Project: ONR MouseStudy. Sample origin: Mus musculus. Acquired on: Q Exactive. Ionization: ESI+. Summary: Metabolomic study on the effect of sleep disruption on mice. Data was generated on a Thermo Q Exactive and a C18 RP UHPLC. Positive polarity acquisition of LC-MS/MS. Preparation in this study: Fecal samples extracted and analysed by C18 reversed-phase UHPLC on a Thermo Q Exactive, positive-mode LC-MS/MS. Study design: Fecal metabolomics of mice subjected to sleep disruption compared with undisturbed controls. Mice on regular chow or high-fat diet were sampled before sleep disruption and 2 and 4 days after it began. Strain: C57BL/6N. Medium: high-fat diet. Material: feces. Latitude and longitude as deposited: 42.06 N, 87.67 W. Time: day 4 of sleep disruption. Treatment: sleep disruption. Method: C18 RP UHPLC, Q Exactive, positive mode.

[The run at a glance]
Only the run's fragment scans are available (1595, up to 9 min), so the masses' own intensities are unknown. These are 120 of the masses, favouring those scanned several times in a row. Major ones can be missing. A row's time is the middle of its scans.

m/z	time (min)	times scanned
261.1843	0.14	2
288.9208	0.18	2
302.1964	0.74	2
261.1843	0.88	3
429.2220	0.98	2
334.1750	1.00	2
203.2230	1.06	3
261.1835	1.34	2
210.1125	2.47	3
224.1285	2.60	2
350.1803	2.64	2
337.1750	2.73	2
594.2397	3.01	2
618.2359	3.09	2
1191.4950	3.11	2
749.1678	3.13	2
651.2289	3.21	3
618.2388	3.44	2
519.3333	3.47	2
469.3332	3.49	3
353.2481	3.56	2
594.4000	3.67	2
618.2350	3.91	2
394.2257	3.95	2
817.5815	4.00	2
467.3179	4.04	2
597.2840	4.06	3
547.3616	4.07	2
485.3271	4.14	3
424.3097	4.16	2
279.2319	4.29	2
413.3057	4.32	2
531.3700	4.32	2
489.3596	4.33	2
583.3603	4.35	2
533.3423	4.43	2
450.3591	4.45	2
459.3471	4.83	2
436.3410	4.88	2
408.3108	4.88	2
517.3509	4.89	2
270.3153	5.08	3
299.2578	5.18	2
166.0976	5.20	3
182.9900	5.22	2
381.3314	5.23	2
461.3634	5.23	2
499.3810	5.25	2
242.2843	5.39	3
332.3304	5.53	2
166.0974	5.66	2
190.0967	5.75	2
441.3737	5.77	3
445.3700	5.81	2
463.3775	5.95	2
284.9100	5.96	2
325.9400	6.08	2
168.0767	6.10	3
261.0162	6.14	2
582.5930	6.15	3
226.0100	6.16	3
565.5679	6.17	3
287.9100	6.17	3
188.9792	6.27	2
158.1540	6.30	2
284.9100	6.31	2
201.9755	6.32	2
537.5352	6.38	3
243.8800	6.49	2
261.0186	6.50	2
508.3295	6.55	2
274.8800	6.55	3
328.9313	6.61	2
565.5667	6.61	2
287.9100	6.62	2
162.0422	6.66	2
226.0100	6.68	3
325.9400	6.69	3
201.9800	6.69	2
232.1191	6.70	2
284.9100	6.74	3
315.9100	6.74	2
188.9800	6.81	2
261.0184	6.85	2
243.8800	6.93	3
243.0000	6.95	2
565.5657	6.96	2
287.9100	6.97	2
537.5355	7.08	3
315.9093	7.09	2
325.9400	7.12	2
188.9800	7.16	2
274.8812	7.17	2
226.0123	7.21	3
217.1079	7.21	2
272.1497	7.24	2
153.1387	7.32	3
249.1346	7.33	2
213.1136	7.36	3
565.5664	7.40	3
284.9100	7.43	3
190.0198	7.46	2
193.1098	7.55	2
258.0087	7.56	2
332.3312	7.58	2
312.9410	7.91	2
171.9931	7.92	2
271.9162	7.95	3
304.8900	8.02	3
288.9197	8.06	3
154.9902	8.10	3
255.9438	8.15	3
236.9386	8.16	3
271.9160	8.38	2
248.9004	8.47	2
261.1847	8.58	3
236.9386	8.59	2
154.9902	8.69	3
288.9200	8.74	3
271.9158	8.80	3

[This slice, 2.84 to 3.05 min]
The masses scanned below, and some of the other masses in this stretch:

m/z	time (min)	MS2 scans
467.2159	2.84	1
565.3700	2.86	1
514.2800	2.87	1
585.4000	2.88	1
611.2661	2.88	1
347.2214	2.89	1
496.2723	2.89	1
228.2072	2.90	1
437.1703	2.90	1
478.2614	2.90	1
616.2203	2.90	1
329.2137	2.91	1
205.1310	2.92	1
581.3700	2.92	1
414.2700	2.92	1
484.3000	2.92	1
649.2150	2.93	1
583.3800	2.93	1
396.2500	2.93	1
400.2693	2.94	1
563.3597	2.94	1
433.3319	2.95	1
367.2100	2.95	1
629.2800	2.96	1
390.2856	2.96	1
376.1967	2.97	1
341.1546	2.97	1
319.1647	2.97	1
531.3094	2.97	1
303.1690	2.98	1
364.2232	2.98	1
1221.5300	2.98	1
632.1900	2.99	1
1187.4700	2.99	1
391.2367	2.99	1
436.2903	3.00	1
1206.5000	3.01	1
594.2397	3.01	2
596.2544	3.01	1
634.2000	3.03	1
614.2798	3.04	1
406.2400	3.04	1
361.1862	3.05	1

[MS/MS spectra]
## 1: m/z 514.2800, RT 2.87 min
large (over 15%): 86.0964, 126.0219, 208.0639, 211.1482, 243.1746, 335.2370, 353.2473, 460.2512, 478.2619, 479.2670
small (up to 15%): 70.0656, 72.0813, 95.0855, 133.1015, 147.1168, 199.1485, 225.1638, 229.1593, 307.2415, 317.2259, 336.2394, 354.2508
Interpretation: Tentatively 7-oxo-taurodeoxycholate, CC(CCC(=O)NCCS(=O)(=O)O)C1CCC2C3C(=O)CC4CC(O)CCC4(C)C3CC(O)C12C (C26H43NO7S, [M+H]+). Estimated probability 0.65. Class: Steroids and steroid derivatives.
Peak formulas, by exact mass:
70.0656 C4H8N+
72.0813 C4H10N+
86.0964 C5H12N+
95.0855 C7H11+
126.0219 C2H8NO3S+
133.1015 C10H13+
147.1168 C11H15+
199.1485 C15H19+
208.0639 C7H14NO4S+
211.1482 C16H19+
225.1638 C17H21+
229.1593 C16H21O+
243.1746 C17H23O+
307.2415 C23H31+
317.2259 C24H29+
335.2370 C24H31O+
353.2473 C24H33O2+
460.2512 C26H38NO4S+
478.2619 C26H40NO5S+
Possible structures for C26H43NO7S [M+H]+ (probability):
7-oxo-taurodeoxycholate, CC(CCC(=O)NCCS(=O)(=O)O)C1CCC2C3C(=O)CC4CC(O)CCC4(C)C3CC(O)C12C, p=0.65
none of these, p=0.35

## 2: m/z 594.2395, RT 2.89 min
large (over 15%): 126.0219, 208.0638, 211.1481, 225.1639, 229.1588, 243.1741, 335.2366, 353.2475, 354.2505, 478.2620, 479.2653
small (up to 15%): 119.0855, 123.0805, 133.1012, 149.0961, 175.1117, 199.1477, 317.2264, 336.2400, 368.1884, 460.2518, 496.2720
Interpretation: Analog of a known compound (CC(CCC(=O)NCCS(=O)(=O)O)C1CCC2C3CCC4CC(OS(=O)(=O)O)CCC4(C)C3CC(O)C12C); mass difference +13.9793, +O -H2. So [M+H]+ of C26H43NO10S2. The link is tentative.
Peak formulas, by exact mass:
126.0219 C2H8NO3S+
133.1012 C10H13+
149.0961 C10H13O+
175.1117 C12H15O+
208.0638 C7H14NO4S+
211.1481 C16H19+
225.1639 C17H21+
229.1588 C16H21O+
243.1741 C17H23O+
335.2366 C24H31O+
353.2475 C24H33O2+
368.1884 C19H30NO4S+

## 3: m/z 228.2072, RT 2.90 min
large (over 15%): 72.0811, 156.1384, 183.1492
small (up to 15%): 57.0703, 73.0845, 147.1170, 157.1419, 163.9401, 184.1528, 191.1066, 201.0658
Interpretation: Ion formula C12H26N3O+; adduct and structure open. Estimated probability 0.92.
Peak formulas, by exact mass:
57.0703 C4H9+
72.0811 C4H10N+
156.1384 C9H18NO+
183.1492 C10H19N2O+

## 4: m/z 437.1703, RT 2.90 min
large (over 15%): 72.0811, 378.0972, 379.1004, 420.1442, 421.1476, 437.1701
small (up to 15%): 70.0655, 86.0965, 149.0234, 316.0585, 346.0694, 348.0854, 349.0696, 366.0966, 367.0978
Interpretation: Ion formula probably C24H25N2O6+. This scan alone may not settle the call. Estimated probability 0.80.
Peak formulas, by exact mass:
72.0811 C4H10N+
349.0696 C20H13O6+
366.0966 C20H16NO6+
378.0972 C21H16NO6+
420.1442 C24H22NO6+
437.1701 C24H25N2O6+ precursor

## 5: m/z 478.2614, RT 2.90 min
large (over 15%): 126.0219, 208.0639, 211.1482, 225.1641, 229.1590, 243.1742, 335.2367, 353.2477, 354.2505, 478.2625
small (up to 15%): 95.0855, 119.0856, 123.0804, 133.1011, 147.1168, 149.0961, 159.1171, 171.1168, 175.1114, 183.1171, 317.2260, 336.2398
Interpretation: Elutes with scan 1, and the two masses fit one molecule, C26H43NO7S, as [M+H]+ there and [M+H-2H2O]+ here. So this ion is probably C26H40NO5S+.
Peak formulas, by exact mass:
95.0855 C7H11+
119.0856 C9H11+
123.0804 C8H11O+
126.0219 C2H8NO3S+
133.1011 C10H13+
147.1168 C11H15+
149.0961 C10H13O+
159.1171 C12H15+
171.1168 C13H15+
175.1114 C12H15O+
183.1171 C14H15+
208.0639 C7H14NO4S+
211.1482 C16H19+
225.1641 C17H21+
229.1590 C16H21O+
243.1742 C17H23O+
317.2260 C24H29+
335.2367 C24H31O+
353.2477 C24H33O2+
478.2625 C26H40NO5S+ precursor
Possible structures (probability):
CC(CCC(=O)NCCS(=O)(=O)O)C1CCC2C3C=CC4CC(=O)CCC4(C)C3CC(O)C12C as [M+H-H2O]+ (in silico), p=0.07
CC(CCC(=O)NCCS(=O)(=O)O)C1CCC2=C3CCC4CC(=O)CCC4(C)C3C=CC21C as [M+H]+ (in silico), p=0.04
none of these, p=0.89

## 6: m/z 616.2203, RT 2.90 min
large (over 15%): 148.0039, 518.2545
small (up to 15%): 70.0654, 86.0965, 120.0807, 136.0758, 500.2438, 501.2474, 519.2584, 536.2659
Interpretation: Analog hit: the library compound | CC(CCC(=O)NCCS(=O)(=O)O)C1CCC2C3CCC4CC(OS(=O)(=O)O)CCC4(C)C3CC(O)C12C | [M+Na]+ | delta +13.9793 | +O -H2. That gives C26H43NO10S2 ([M+Na]+). The link is tentative.
Peak formulas, by exact mass:
518.2545 C26H41NNaO6S+
536.2659 C26H43NNaO7S+

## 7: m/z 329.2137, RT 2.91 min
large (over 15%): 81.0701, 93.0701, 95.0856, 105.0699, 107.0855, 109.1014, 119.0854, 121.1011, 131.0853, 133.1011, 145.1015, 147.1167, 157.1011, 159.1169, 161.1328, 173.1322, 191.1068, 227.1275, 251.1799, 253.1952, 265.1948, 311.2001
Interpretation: Ion formula C21H29O3+; adduct and structure open. Estimated probability 0.99.
Peak formulas, by exact mass:
81.0701 C6H9+
93.0701 C7H9+
95.0856 C7H11+
105.0699 C8H9+
107.0855 C8H11+
109.1014 C8H13+
119.0854 C9H11+
121.1011 C9H13+
131.0853 C10H11+
133.1011 C10H13+
145.1015 C11H13+
147.1167 C11H15+
157.1011 C12H13+
159.1169 C12H15+
161.1328 C12H17+
173.1322 C13H17+
191.1068 C12H15O2+
251.1799 C19H23+
253.1952 C19H25+
265.1948 C20H25+
311.2001 C21H27O2+

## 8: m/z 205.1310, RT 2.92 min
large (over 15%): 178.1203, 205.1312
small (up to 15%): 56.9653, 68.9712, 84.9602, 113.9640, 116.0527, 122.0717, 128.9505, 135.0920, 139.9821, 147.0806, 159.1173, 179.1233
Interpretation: Ion formula C10H18N2NaO+; adduct and structure open. This scan alone may not settle the call. Estimated probability 0.93.
Peak formulas, by exact mass:
178.1203 C9H17NNaO+
205.1312 C10H18N2NaO+ precursor

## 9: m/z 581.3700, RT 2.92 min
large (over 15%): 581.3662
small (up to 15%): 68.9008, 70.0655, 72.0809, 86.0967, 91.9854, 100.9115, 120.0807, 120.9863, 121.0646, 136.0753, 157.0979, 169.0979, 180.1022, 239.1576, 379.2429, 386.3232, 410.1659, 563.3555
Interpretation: Fragments with one fitting formula: 120.0807 C8H10N+, 86.0967 C5H12N+, 72.0809 C4H10N+, 70.0655 C4H8N+. Possible markers: 120.0807 (phenylalanine immonium), 86.0967 (leucine or isoleucine immonium), 70.0655 (proline immonium). No formula scored well. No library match.

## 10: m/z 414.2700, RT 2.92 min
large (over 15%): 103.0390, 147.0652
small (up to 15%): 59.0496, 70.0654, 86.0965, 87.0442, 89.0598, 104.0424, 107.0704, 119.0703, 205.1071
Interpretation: Ion formula probably C18H40NO9+. Estimated probability 0.61.
Peak formulas, by exact mass:
59.0496 C3H7O+
87.0442 C4H7O2+
103.0390 C4H7O3+
107.0704 C4H11O3+
119.0703 C5H11O3+
147.0652 C6H11O4+
205.1071 C9H17O5+

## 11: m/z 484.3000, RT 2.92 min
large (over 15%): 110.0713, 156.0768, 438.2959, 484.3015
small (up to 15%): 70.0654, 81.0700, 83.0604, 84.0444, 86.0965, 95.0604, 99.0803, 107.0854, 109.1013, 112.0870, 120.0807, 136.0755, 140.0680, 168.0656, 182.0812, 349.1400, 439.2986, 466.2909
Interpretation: Ion C24H42N3O7+, likely [M+H]+ of C24H41N3O7; structure open. Estimated probability 0.74. Class: Carboxylic acids and derivatives. This scan alone may not settle the call.
Peak formulas, by exact mass:
70.0654 C4H8N+
81.0700 C6H9+
83.0604 C4H7N2+
84.0444 C4H6NO+
86.0965 C5H12N+
95.0604 C5H7N2+
99.0803 C6H11O+
107.0854 C8H11+
109.1013 C8H13+
110.0713 C5H8N3+
112.0870 C5H10N3+
120.0807 C8H10N+
136.0755 C8H10NO+
156.0768 C6H10N3O2+
168.0656 C8H10NO3+
182.0812 C9H12NO3+
438.2959 C23H40N3O5+
466.2909 C24H40N3O6+
484.3015 C24H42N3O7+ precursor

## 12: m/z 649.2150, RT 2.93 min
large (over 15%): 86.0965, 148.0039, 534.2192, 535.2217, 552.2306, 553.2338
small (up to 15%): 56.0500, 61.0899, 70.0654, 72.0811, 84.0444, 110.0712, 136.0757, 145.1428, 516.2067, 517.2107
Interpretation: Fragments with one fitting formula: 86.0965 C5H12N+, 72.0811 C4H10N+, 70.0654 C4H8N+. Possible markers: 86.0965 (leucine or isoleucine immonium). No formula scored well. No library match.

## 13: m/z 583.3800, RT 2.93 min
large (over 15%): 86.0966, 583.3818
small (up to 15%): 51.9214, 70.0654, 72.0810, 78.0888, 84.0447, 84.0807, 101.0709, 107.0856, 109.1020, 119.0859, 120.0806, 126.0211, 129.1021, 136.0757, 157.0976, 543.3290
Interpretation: Ion C28H51N6O7+, likely [M+H]+ of C28H50N6O7; structure open. Estimated probability 0.78.
Peak formulas, by exact mass:
70.0654 C4H8N+
72.0810 C4H10N+
84.0447 C4H6NO+
84.0807 C5H10N+
86.0966 C5H12N+
101.0709 C4H9N2O+
107.0856 C8H11+
109.1020 C8H13+
119.0859 C9H11+
120.0806 C8H10N+
129.1021 C6H13N2O+
136.0757 C8H10NO+
157.0976 C7H13N2O2+
583.3818 C28H51N6O7+ precursor

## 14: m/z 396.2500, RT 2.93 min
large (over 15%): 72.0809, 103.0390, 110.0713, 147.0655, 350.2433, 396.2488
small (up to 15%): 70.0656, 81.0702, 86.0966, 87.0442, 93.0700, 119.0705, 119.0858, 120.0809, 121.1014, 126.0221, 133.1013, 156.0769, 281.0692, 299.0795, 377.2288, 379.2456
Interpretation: Ion C20H34N3O5+, likely [M+H]+ of C20H33N3O5; structure open. This scan alone may not settle the call. Estimated probability 0.85.
Peak formulas, by exact mass:
70.0656 C4H8N+
72.0809 C4H10N+
81.0702 C6H9+
86.0966 C5H12N+
87.0442 C4H7O2+
103.0390 C4H7O3+
110.0713 C5H8N3+
119.0705 C5H11O3+
119.0858 C9H11+
121.1014 C9H13+
147.0655 C6H11O4+
156.0769 C6H10N3O2+
350.2433 C19H32N3O3+
396.2488 C20H34N3O5+ precursor
Possible structures for C20H33N3O5 [M+H]+ (probability):
O=C(O)CCCCCCCCCCCCC(=O)NC(Cc1cnc[nH]1)C(=O)O (in silico), p=0.12
CCCCCCCCCCOC(=O)CCC(=O)NC(Cc1cnc[nH]1)C(=O)O (in silico), p=0.03
none of these, p=0.85

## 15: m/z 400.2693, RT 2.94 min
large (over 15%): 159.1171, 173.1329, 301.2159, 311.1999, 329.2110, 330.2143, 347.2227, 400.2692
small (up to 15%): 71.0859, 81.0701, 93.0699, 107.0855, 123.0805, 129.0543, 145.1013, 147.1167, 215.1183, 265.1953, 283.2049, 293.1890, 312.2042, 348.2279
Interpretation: Ion C21H38NO6+, likely [M+NH4]+ of C21H34O6; structure open. Estimated probability 0.84. Class: Steroids and steroid derivatives.
Peak formulas, by exact mass:
71.0859 C5H11+
81.0701 C6H9+
93.0699 C7H9+
107.0855 C8H11+
123.0805 C8H11O+
129.0543 C6H9O3+
145.1013 C11H13+
147.1167 C11H15+
159.1171 C12H15+
173.1329 C13H17+
265.1953 C20H25+
283.2049 C20H27O+
301.2159 C20H29O2+
311.1999 C21H27O2+
329.2110 C21H29O3+
347.2227 C21H31O4+
400.2692 C21H38NO6+ precursor

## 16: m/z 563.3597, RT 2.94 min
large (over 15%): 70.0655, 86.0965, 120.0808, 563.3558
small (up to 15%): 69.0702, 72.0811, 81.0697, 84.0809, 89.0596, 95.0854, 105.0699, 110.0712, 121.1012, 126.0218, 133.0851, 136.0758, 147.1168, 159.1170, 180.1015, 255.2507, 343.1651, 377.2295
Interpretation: Fragments with one fitting formula: 159.1170 C12H15+, 147.1168 C11H15+, 121.1012 C9H13+, 120.0808 C8H10N+, 105.0699 C8H9+, 95.0854 C7H11+, 89.0596 C4H9O2+, 86.0965 C5H12N+, 84.0809 C5H10N+, 81.0697 C6H9+, 72.0811 C4H10N+, 70.0655 C4H8N+, 69.0702 C5H9+. Possible markers: 120.0808 (phenylalanine immonium), 89.0596 (polyethylene glycol unit), 70.0655 (proline immonium). No formula scored well. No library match.

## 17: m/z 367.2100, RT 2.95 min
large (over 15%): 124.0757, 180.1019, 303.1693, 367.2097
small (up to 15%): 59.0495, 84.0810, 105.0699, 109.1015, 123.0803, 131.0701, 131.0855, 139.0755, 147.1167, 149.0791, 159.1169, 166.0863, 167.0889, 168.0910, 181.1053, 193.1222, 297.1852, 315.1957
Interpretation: Ion formula probably C18H32NaO6+. Another ion of the same compound would help confirm this.

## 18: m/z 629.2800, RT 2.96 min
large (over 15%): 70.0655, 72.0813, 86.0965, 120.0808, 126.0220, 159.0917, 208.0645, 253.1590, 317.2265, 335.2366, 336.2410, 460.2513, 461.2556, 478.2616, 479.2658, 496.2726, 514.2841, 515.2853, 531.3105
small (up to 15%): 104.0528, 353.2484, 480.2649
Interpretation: Ion formula probably C26H49N2O11S2+. Estimated probability 0.62.
Peak formulas, by exact mass:
70.0655 C4H8N+
72.0813 C4H10N+
86.0965 C5H12N+
104.0528 C4H10NS+
120.0808 C8H10N+
126.0220 C2H8NO3S+
159.0917 C10H11N2+
208.0645 C7H14NO4S+
460.2513 C22H38NO9+
478.2616 C22H40NO10+
514.2841 C23H48NO7S2+
531.3105 C26H47N2O7S+

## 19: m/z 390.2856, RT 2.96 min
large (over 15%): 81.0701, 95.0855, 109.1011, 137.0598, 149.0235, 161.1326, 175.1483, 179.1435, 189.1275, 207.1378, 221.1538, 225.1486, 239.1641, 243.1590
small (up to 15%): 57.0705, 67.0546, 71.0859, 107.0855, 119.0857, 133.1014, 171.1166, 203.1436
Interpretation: Ion formula probably C20H40NO6+. This scan alone may not settle the call. Estimated probability 0.78.
Peak formulas, by exact mass:
57.0705 C4H9+
67.0546 C5H7+
71.0859 C5H11+
81.0701 C6H9+
95.0855 C7H11+
107.0855 C8H11+
109.1011 C8H13+
119.0857 C9H11+
133.1014 C10H13+
137.0598 C8H9O2+
149.0235 C8H5O3+
161.1326 C12H17+
171.1166 C13H15+
175.1483 C13H19+
179.1435 C12H19O+
189.1275 C13H17O+
203.1436 C14H19O+
207.1378 C13H19O2+
243.1590 C13H23O4+

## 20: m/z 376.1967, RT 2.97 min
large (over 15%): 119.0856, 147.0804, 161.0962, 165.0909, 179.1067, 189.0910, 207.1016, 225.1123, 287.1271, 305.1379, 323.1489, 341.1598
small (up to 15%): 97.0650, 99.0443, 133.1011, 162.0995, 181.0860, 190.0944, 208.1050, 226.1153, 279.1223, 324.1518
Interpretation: Ion C17H30NO8+, likely [M+NH4]+ of C17H26O8; structure open. Estimated probability 0.96.
Peak formulas, by exact mass:
97.0650 C6H9O+
99.0443 C5H7O2+
119.0856 C9H11+
133.1011 C10H13+
147.0804 C10H11O+
161.0962 C11H13O+
165.0909 C10H13O2+
179.1067 C11H15O2+
181.0860 C10H13O3+
189.0910 C12H13O2+
225.1123 C12H17O4+
279.1223 C15H19O5+
287.1271 C17H19O4+
305.1379 C17H21O5+
323.1489 C17H23O6+
341.1598 C17H25O7+

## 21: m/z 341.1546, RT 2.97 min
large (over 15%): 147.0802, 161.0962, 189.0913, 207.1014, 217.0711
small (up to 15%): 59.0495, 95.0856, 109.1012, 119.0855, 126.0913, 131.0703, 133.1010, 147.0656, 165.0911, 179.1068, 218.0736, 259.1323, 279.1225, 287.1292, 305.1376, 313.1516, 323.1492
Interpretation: Fragments with one fitting formula: 133.1010 C10H13+, 119.0855 C9H11+, 109.1012 C8H13+, 95.0856 C7H11+, 59.0495 C3H7O+. No formula scored well. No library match.

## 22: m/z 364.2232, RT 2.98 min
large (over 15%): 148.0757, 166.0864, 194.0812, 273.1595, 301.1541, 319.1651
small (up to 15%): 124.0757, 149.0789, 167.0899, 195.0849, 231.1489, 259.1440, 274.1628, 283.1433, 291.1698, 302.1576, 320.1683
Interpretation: Mass differences fit C2H7N to 319.1651, C3H9NO2 to 273.1595. Formula candidates: C19H30N3O4+ 0.31. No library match.

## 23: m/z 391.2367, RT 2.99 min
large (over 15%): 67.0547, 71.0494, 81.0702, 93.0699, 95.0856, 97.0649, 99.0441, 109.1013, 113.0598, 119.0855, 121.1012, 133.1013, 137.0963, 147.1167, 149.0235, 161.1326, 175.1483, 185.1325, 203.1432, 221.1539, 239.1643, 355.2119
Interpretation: Ion C19H35O8+, likely [M+H]+ of C19H34O8; structure open. Estimated probability 0.78.
Peak formulas, by exact mass:
67.0547 C5H7+
71.0494 C4H7O+
81.0702 C6H9+
93.0699 C7H9+
95.0856 C7H11+
97.0649 C6H9O+
99.0441 C5H7O2+
109.1013 C8H13+
113.0598 C6H9O2+
119.0855 C9H11+
121.1012 C9H13+
133.1013 C10H13+
137.0963 C9H13O+
147.1167 C11H15+
149.0235 C8H5O3+
161.1326 C12H17+
175.1483 C13H19+
185.1325 C14H17+
203.1432 C14H19O+
239.1643 C14H23O3+
355.2119 C19H31O6+

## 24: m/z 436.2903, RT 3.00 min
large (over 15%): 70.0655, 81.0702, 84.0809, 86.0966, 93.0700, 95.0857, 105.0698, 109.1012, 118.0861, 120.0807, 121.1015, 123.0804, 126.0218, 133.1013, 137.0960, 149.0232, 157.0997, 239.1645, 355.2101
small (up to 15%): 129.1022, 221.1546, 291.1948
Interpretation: Fragments with one fitting formula: 133.1013 C10H13+, 121.1015 C9H13+, 120.0807 C8H10N+, 118.0861 C5H12NO2+, 109.1012 C8H13+, 105.0698 C8H9+, 95.0857 C7H11+, 93.0700 C7H9+, 86.0966 C5H12N+, 84.0809 C5H10N+, 81.0702 C6H9+, 70.0655 C4H8N+. Possible markers: 120.0807 (phenylalanine immonium), 86.0966 (leucine or isoleucine immonium), 84.0809 (lysine or pipecolate immonium). Formula candidates: C21H42NO8+ 0.49; C25H42NO3S+ 0.15. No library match.

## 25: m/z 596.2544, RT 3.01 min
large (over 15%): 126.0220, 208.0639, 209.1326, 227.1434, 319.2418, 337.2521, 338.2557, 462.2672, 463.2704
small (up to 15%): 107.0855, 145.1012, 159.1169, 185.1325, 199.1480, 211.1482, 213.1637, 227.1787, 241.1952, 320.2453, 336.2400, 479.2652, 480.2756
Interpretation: [M+H]+ of C26H45NO10S2; a weak lead is 3-Sulfocholyltaurine, CC(CCC(=O)NCCS(=O)(=O)O)C1CCC2C3C(O)CC4CC(OS(=O)(=O)O)CCC4(C)C3CC(O)C12C or something close to it. Estimated probability 0.52. Class: Steroids and steroid derivatives.
Peak formulas, by exact mass:
107.0855 C8H11+
126.0220 C2H8NO3S+
145.1012 C11H13+
159.1169 C12H15+
185.1325 C14H17+
199.1480 C15H19+
208.0639 C7H14NO4S+
209.1326 C16H17+
211.1482 C16H19+
213.1637 C16H21+
227.1434 C16H19O+
227.1787 C17H23+
241.1952 C18H25+
319.2418 C24H31+
337.2521 C24H33O+
Possible structures for C26H45NO10S2 [M+H]+ (probability):
3-Sulfocholyltaurine, CC(CCC(=O)NCCS(=O)(=O)O)C1CCC2C3C(O)CC4CC(OS(=O)(=O)O)CCC4(C)C3CC(O)C12C, p=0.40
CC(CCC(=O)NCCS(=O)(=O)O)C1CCC2C3C(OS(=O)(=O)O)CC4CC(O)CCC4(C)C3CC(O)C12C, p=0.13
CC(CCC(=O)NCCS(=O)(=O)O)C1CCC2C3C(OS(=O)(=O)O)C(O)C4CC(O)CCC4(C)C3CCC12C, p=0.06
none of these, p=0.41

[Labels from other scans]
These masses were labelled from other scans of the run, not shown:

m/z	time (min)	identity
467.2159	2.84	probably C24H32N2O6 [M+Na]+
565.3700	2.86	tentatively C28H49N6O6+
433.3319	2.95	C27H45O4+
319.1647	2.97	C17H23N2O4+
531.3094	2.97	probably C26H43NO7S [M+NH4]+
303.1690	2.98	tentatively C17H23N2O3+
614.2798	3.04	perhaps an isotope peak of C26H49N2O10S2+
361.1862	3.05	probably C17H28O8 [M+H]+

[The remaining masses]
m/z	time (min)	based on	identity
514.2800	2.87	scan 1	tentatively 7-oxo-taurodeoxycholate, C26H43NO7S [M+H]+
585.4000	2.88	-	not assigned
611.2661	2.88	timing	probably [M+NH4]+ of the molecule that gives 616.2203 (C26H43NO10S2)
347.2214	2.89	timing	probably [M+H-2H2O]+ of the molecule that gives 400.2693 (C21H34O6)
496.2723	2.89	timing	probably [M+H-H2O]+ of the molecule that gives 514.2800 (tentatively 7-oxo-taurodeoxycholate)
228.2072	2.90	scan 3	C12H26N3O+
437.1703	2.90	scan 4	tentatively C24H25N2O6+
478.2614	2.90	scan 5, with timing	probably [M+H-2H2O]+ of the molecule that gives 514.2800 (tentatively 7-oxo-taurodeoxycholate)
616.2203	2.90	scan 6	probably C26H43NO10S2 [M+Na]+
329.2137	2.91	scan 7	C21H29O3+
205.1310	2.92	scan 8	probably C10H18N2NaO+
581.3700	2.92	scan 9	not assigned
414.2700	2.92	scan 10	tentatively C18H40NO9+
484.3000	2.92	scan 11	probably C24H41N3O7 [M+H]+
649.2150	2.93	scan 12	not assigned
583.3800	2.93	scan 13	probably C28H50N6O7 [M+H]+
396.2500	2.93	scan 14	probably C20H33N3O5 [M+H]+
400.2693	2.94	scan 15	probably C21H34O6 [M+NH4]+
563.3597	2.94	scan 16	not assigned
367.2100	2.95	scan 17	tentatively C18H32NaO6+
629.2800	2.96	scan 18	tentatively C26H49N2O11S2+
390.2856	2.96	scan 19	tentatively C20H40NO6+
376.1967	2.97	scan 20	probably C17H26O8 [M+NH4]+
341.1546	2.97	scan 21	not assigned
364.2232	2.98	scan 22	not assigned
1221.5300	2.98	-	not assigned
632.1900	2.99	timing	probably [M+K]+ of the molecule that gives 616.2203 (C26H43NO10S2)
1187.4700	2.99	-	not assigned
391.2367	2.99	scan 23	probably C19H34O8 [M+H]+
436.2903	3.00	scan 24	not assigned
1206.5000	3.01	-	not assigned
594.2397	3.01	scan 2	probably C26H43NO10S2 [M+H]+
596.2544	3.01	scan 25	tentatively 3-Sulfocholyltaurine or an isomer, C26H45NO10S2 [M+H]+
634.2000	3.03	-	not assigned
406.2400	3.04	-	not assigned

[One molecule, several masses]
- At 2.87 min, 3 masses probably come from one molecule, tentatively 7-oxo-taurodeoxycholate (C26H43NO7S): 514.2800 [M+H]+, 496.2723 [M+H-H2O]+ and 478.2614 [M+H-2H2O]+.
- At 2.90 min, 3 masses probably come from one molecule, C26H43NO10S2: 616.2203 [M+Na]+, 611.2661 [M+NH4]+ and 632.1900 [M+K]+.
- At 2.94 min, 2 masses probably come from one molecule, C21H34O6: 400.2693 [M+NH4]+ and 347.2214 [M+H-2H2O]+.